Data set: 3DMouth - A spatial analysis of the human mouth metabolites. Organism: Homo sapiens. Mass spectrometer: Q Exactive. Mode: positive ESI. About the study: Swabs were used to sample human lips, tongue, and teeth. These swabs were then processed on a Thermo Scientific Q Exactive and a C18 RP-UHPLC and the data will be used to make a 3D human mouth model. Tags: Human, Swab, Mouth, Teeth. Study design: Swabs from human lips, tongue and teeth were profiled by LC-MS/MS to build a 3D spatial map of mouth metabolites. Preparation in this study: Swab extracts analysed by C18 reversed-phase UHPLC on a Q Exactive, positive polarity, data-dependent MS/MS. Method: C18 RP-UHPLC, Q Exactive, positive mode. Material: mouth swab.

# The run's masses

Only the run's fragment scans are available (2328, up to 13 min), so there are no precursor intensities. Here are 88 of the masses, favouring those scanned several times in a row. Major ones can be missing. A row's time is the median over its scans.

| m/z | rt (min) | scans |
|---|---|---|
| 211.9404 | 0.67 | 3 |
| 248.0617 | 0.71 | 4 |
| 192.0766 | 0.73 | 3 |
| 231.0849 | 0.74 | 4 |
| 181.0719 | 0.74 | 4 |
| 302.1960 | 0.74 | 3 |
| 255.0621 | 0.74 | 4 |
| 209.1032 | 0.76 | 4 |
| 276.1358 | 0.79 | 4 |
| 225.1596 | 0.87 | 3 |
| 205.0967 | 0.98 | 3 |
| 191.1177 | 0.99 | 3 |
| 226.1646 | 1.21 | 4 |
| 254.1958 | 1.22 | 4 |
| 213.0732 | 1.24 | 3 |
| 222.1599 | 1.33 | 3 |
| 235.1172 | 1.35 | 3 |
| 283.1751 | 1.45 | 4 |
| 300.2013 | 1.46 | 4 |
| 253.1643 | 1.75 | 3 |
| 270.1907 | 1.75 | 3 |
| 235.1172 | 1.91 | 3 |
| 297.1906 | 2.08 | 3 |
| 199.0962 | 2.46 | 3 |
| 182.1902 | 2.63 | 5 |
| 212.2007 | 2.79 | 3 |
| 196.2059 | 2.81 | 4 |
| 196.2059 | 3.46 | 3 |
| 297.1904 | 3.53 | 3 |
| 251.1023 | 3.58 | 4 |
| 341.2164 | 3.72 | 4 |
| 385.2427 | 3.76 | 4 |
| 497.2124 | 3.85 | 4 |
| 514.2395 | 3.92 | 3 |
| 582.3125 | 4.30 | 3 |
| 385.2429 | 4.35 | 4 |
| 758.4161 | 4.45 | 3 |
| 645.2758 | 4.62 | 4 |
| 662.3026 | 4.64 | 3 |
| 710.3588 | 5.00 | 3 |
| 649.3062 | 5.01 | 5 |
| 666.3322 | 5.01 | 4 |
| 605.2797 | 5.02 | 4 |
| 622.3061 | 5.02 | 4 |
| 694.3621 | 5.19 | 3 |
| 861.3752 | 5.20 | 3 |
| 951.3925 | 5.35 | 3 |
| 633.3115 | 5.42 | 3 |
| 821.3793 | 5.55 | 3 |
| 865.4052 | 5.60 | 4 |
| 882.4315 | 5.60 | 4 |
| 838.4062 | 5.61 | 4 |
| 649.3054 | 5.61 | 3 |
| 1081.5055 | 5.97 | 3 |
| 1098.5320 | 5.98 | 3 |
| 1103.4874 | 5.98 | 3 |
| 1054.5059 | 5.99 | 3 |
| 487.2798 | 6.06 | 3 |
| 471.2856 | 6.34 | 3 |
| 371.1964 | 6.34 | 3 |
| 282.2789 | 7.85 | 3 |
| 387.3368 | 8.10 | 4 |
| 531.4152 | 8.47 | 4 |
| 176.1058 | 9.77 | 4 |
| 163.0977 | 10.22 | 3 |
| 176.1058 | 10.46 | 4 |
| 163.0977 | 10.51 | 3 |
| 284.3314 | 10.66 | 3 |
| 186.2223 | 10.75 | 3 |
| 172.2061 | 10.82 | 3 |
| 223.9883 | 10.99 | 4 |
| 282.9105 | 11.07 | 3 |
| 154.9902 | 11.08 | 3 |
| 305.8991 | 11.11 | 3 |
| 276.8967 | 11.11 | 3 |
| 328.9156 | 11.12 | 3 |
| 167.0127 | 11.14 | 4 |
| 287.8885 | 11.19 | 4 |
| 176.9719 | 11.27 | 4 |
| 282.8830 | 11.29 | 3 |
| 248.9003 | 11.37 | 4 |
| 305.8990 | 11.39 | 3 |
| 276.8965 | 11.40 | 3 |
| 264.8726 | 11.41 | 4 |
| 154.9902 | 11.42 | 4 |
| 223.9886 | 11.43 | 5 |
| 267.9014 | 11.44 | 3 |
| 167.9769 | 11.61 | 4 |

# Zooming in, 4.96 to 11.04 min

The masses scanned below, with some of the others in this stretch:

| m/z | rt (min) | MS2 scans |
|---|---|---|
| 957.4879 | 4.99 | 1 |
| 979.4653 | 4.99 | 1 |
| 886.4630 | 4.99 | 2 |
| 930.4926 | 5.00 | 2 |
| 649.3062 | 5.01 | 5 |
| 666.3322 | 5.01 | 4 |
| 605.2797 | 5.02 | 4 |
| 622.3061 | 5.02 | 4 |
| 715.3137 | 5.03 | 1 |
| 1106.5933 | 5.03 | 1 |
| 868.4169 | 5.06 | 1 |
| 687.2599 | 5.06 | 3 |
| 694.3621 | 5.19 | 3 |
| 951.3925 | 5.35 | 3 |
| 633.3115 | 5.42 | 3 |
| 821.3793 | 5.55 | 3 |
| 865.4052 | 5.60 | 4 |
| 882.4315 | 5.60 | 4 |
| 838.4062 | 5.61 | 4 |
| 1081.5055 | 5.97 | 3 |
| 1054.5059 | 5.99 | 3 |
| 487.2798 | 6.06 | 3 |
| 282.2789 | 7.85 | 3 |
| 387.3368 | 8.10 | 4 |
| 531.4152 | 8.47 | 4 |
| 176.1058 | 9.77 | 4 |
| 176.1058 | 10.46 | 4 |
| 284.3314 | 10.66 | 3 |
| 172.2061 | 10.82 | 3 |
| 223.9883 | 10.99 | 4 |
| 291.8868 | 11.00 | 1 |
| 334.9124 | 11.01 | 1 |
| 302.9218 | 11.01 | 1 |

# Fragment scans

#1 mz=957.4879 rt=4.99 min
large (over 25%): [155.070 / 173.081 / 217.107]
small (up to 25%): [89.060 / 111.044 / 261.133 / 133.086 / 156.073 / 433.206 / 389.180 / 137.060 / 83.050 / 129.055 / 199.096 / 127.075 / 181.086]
Tentative composition C44H77O22+. This ion alone may not settle the call. Estimated probability 0.77.
Peaks:
  83.050 C5H7O+
  89.060 C4H9O2+
  111.044 C6H7O2+
  127.075 C7H11O2+
  129.055 C6H9O3+
  137.060 C8H9O2+
  173.081 C8H13O4+
  181.086 C10H13O3+
  199.096 C10H15O4+
  217.107 C10H17O5+
  261.133 C12H21O6+

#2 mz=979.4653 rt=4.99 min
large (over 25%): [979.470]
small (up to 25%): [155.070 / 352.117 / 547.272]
Tentative composition C44H76NaO22+. This ion alone may not settle the call. Estimated probability 0.79.

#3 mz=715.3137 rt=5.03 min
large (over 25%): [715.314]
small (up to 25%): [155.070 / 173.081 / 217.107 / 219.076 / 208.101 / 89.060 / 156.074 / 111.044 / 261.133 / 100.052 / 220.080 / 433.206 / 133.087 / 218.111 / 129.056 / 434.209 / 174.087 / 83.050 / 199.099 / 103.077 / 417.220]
C32H52NaO16+; most likely C32H52O16 as [M+Na]+. No structure assigned. Estimated probability 0.89. Likely class: Carboxylic acids and derivatives. This ion alone may not settle the call.
Peaks:
  83.050 C5H7O+
  89.060 C4H9O2+
  103.077 C5H11O2+
  111.044 C6H7O2+
  129.056 C6H9O3+
  199.099 C10H15O4+
  715.314 precursor

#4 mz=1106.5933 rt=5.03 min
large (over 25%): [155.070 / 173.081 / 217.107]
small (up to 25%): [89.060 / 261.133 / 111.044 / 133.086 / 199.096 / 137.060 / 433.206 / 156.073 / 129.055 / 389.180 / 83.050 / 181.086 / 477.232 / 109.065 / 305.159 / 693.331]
C50H92NO25+; most likely C50H88O25 as [M+NH4]+. No structure assigned. Estimated probability 0.77.
Peaks:
  83.050 C5H7O+
  89.060 C4H9O2+
  109.065 C7H9O+
  111.044 C6H7O2+
  129.055 C6H9O3+
  137.060 C8H9O2+
  173.081 C8H13O4+
  181.086 C10H13O3+
  199.096 C10H15O4+
  217.107 C10H17O5+
  261.133 C12H21O6+
  305.159 C14H25O7+
  693.331 C32H53O16+

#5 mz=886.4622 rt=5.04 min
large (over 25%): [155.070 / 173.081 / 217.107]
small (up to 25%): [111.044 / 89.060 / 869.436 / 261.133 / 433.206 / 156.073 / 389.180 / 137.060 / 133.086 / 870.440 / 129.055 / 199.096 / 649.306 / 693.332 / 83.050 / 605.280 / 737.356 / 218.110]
Tentative composition C40H72NO20+. Estimated probability 0.84.
Peaks:
  83.050 C5H7O+
  89.060 C4H9O2+
  111.044 C6H7O2+
  129.055 C6H9O3+
  137.060 C8H9O2+
  173.081 C8H13O4+
  199.096 C10H15O4+
  217.107 C10H17O5+
  261.133 C12H21O6+
  605.280 C28H45O14+
  649.306 C30H49O15+
  693.332 C32H53O16+ loss of C8H19NO4
  737.356 C34H57O17+ loss of C6H15NO3
  869.436 C40H69O20+ loss of NH3
  870.440 C39H68NO20+ loss of CH4

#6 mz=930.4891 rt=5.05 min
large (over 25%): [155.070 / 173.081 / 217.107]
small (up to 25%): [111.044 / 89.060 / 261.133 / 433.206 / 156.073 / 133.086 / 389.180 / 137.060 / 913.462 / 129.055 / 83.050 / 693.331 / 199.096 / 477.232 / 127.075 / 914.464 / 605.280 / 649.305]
Tentative composition C42H76NO21+. Estimated probability 0.58.
Peaks:
  83.050 C5H7O+
  89.060 C4H9O2+
  111.044 C6H7O2+
  127.075 C7H11O2+
  129.055 C6H9O3+
  137.060 C8H9O2+
  173.081 C8H13O4+
  199.096 C10H15O4+
  217.107 C10H17O5+
  261.133 C12H21O6+
  605.280 C28H45O14+
  649.305 C30H49O15+
  693.331 C32H53O16+
  913.462 C42H73O21+ loss of NH3
  914.464 C41H72NO21+ loss of CH4

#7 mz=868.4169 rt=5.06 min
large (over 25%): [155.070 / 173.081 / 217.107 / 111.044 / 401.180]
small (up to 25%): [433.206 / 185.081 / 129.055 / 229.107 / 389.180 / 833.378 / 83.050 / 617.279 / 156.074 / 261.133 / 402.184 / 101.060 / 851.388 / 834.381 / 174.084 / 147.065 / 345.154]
Tentative composition C39H66NO20+. Estimated probability 0.85.
Peaks:
  83.050 C5H7O+
  101.060 C5H9O2+
  111.044 C6H7O2+
  129.055 C6H9O3+
  147.065 C6H11O4+
  173.081 C8H13O4+
  185.081 C9H13O4+
  217.107 C10H17O5+
  229.107 C11H17O5+
  261.133 C12H21O6+
  345.154 C16H25O8+
  617.279 C29H45O14+
  833.378 C39H61O19+ loss of H2O + NH3
  834.381 C38H60NO19+
  851.388 C39H63O20+ loss of NH3

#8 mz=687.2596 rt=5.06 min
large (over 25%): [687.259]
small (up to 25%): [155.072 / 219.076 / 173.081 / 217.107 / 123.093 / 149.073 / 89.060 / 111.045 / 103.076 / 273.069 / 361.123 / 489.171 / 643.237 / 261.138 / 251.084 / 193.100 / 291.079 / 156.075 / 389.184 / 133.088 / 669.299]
C30H48KO15+; most likely C30H48O15 as [M+K]+. No structure assigned. This ion alone may not settle the call. Estimated probability 0.84.
Peaks:
  89.060 C4H9O2+
  103.076 C5H11O2+
  111.045 C6H7O2+
  149.073 C8H14K+
  173.081 C8H13O4+
  217.107 C10H17O5+
  389.184 C18H29O9+
  489.171 C20H34KO11+ loss of C10H14O4
  643.237 C28H44KO14+ loss of C2H4O
  687.259 precursor

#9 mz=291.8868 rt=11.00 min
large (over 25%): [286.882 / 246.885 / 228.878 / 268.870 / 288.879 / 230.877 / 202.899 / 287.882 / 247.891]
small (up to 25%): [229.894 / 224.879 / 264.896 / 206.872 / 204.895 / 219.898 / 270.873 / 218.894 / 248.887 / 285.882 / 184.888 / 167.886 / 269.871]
Reads as inorganic or metal-containing ion. Estimated probability 0.80.

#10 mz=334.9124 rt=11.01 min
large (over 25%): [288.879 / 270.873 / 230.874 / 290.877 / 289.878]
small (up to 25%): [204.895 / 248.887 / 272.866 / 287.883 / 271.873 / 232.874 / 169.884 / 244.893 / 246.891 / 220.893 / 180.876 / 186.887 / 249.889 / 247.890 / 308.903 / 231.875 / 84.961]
Reads as inorganic or metal-containing ion. Estimated probability 0.80.

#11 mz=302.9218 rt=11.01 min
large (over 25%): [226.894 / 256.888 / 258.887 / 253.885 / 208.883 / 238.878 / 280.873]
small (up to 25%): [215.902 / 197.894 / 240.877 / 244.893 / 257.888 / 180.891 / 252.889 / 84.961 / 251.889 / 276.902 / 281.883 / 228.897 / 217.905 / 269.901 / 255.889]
Reads as inorganic or metal-containing ion. Estimated probability 0.80.

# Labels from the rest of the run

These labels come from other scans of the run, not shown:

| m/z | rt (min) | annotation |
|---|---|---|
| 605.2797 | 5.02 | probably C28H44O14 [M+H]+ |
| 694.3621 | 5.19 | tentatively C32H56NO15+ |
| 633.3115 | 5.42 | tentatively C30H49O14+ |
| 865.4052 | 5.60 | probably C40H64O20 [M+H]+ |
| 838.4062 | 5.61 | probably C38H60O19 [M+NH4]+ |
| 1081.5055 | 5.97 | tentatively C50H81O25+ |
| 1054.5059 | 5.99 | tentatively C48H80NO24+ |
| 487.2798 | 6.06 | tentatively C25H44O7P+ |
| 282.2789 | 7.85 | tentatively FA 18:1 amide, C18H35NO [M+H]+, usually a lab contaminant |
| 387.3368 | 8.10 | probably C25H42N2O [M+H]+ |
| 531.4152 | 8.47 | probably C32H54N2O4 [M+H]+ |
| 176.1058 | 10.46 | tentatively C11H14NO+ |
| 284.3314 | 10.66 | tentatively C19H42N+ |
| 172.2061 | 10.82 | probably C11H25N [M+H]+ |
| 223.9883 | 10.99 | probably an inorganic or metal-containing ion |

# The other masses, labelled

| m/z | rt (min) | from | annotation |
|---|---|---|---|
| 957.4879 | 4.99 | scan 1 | tentatively C44H77O22+ |
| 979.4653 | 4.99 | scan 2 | tentatively C44H76NaO22+ |
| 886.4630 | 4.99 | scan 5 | tentatively C40H72NO20+, in a PEG-type series, so probably a contaminant |
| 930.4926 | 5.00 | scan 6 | tentatively C42H76NO21+, in a PEG-type series, so probably a contaminant |
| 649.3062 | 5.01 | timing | probably [M+H]+ of the molecule that gives 687.2599 (C30H48O15) |
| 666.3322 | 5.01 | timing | probably [M+NH4]+ of the molecule that gives 687.2599 (C30H48O15) |
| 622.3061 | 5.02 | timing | probably [M+NH4]+ of the molecule that gives 605.2797 (C28H44O14) |
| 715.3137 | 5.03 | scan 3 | probably C32H52O16 [M+Na]+ |
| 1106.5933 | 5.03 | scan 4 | probably C50H88O25 [M+NH4]+, in a PEG-type series, so probably a contaminant |
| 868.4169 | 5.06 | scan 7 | tentatively C39H66NO20+ |
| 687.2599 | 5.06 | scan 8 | probably C30H48O15 [M+K]+ |
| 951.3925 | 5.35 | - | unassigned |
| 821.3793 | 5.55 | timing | probably [M+H]+ of the molecule that gives 838.4062 (C38H60O19) |
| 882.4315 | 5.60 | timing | probably [M+NH4]+ of the molecule that gives 865.4052 (C40H64O20) |
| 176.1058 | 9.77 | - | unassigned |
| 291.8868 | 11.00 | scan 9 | probably an inorganic or metal-containing ion |
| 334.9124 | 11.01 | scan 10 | probably an inorganic or metal-containing ion |
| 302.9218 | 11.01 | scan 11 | probably an inorganic or metal-containing ion |

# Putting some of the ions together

- At 5.02 min, 2 masses probably come from one molecule, C28H44O14: 605.2797 [M+H]+ and 622.3061 [M+NH4]+.
- At 5.06 min, 3 masses probably come from one molecule, C30H48O15: 687.2599 [M+K]+, 649.3062 [M+H]+ and 666.3322 [M+NH4]+.
- At 5.60 min, 2 masses probably come from one molecule, C40H64O20: 865.4052 [M+H]+ and 882.4315 [M+NH4]+.
- At 5.61 min, 2 masses probably come from one molecule, C38H60O19: 838.4062 [M+NH4]+ and 821.3793 [M+H]+.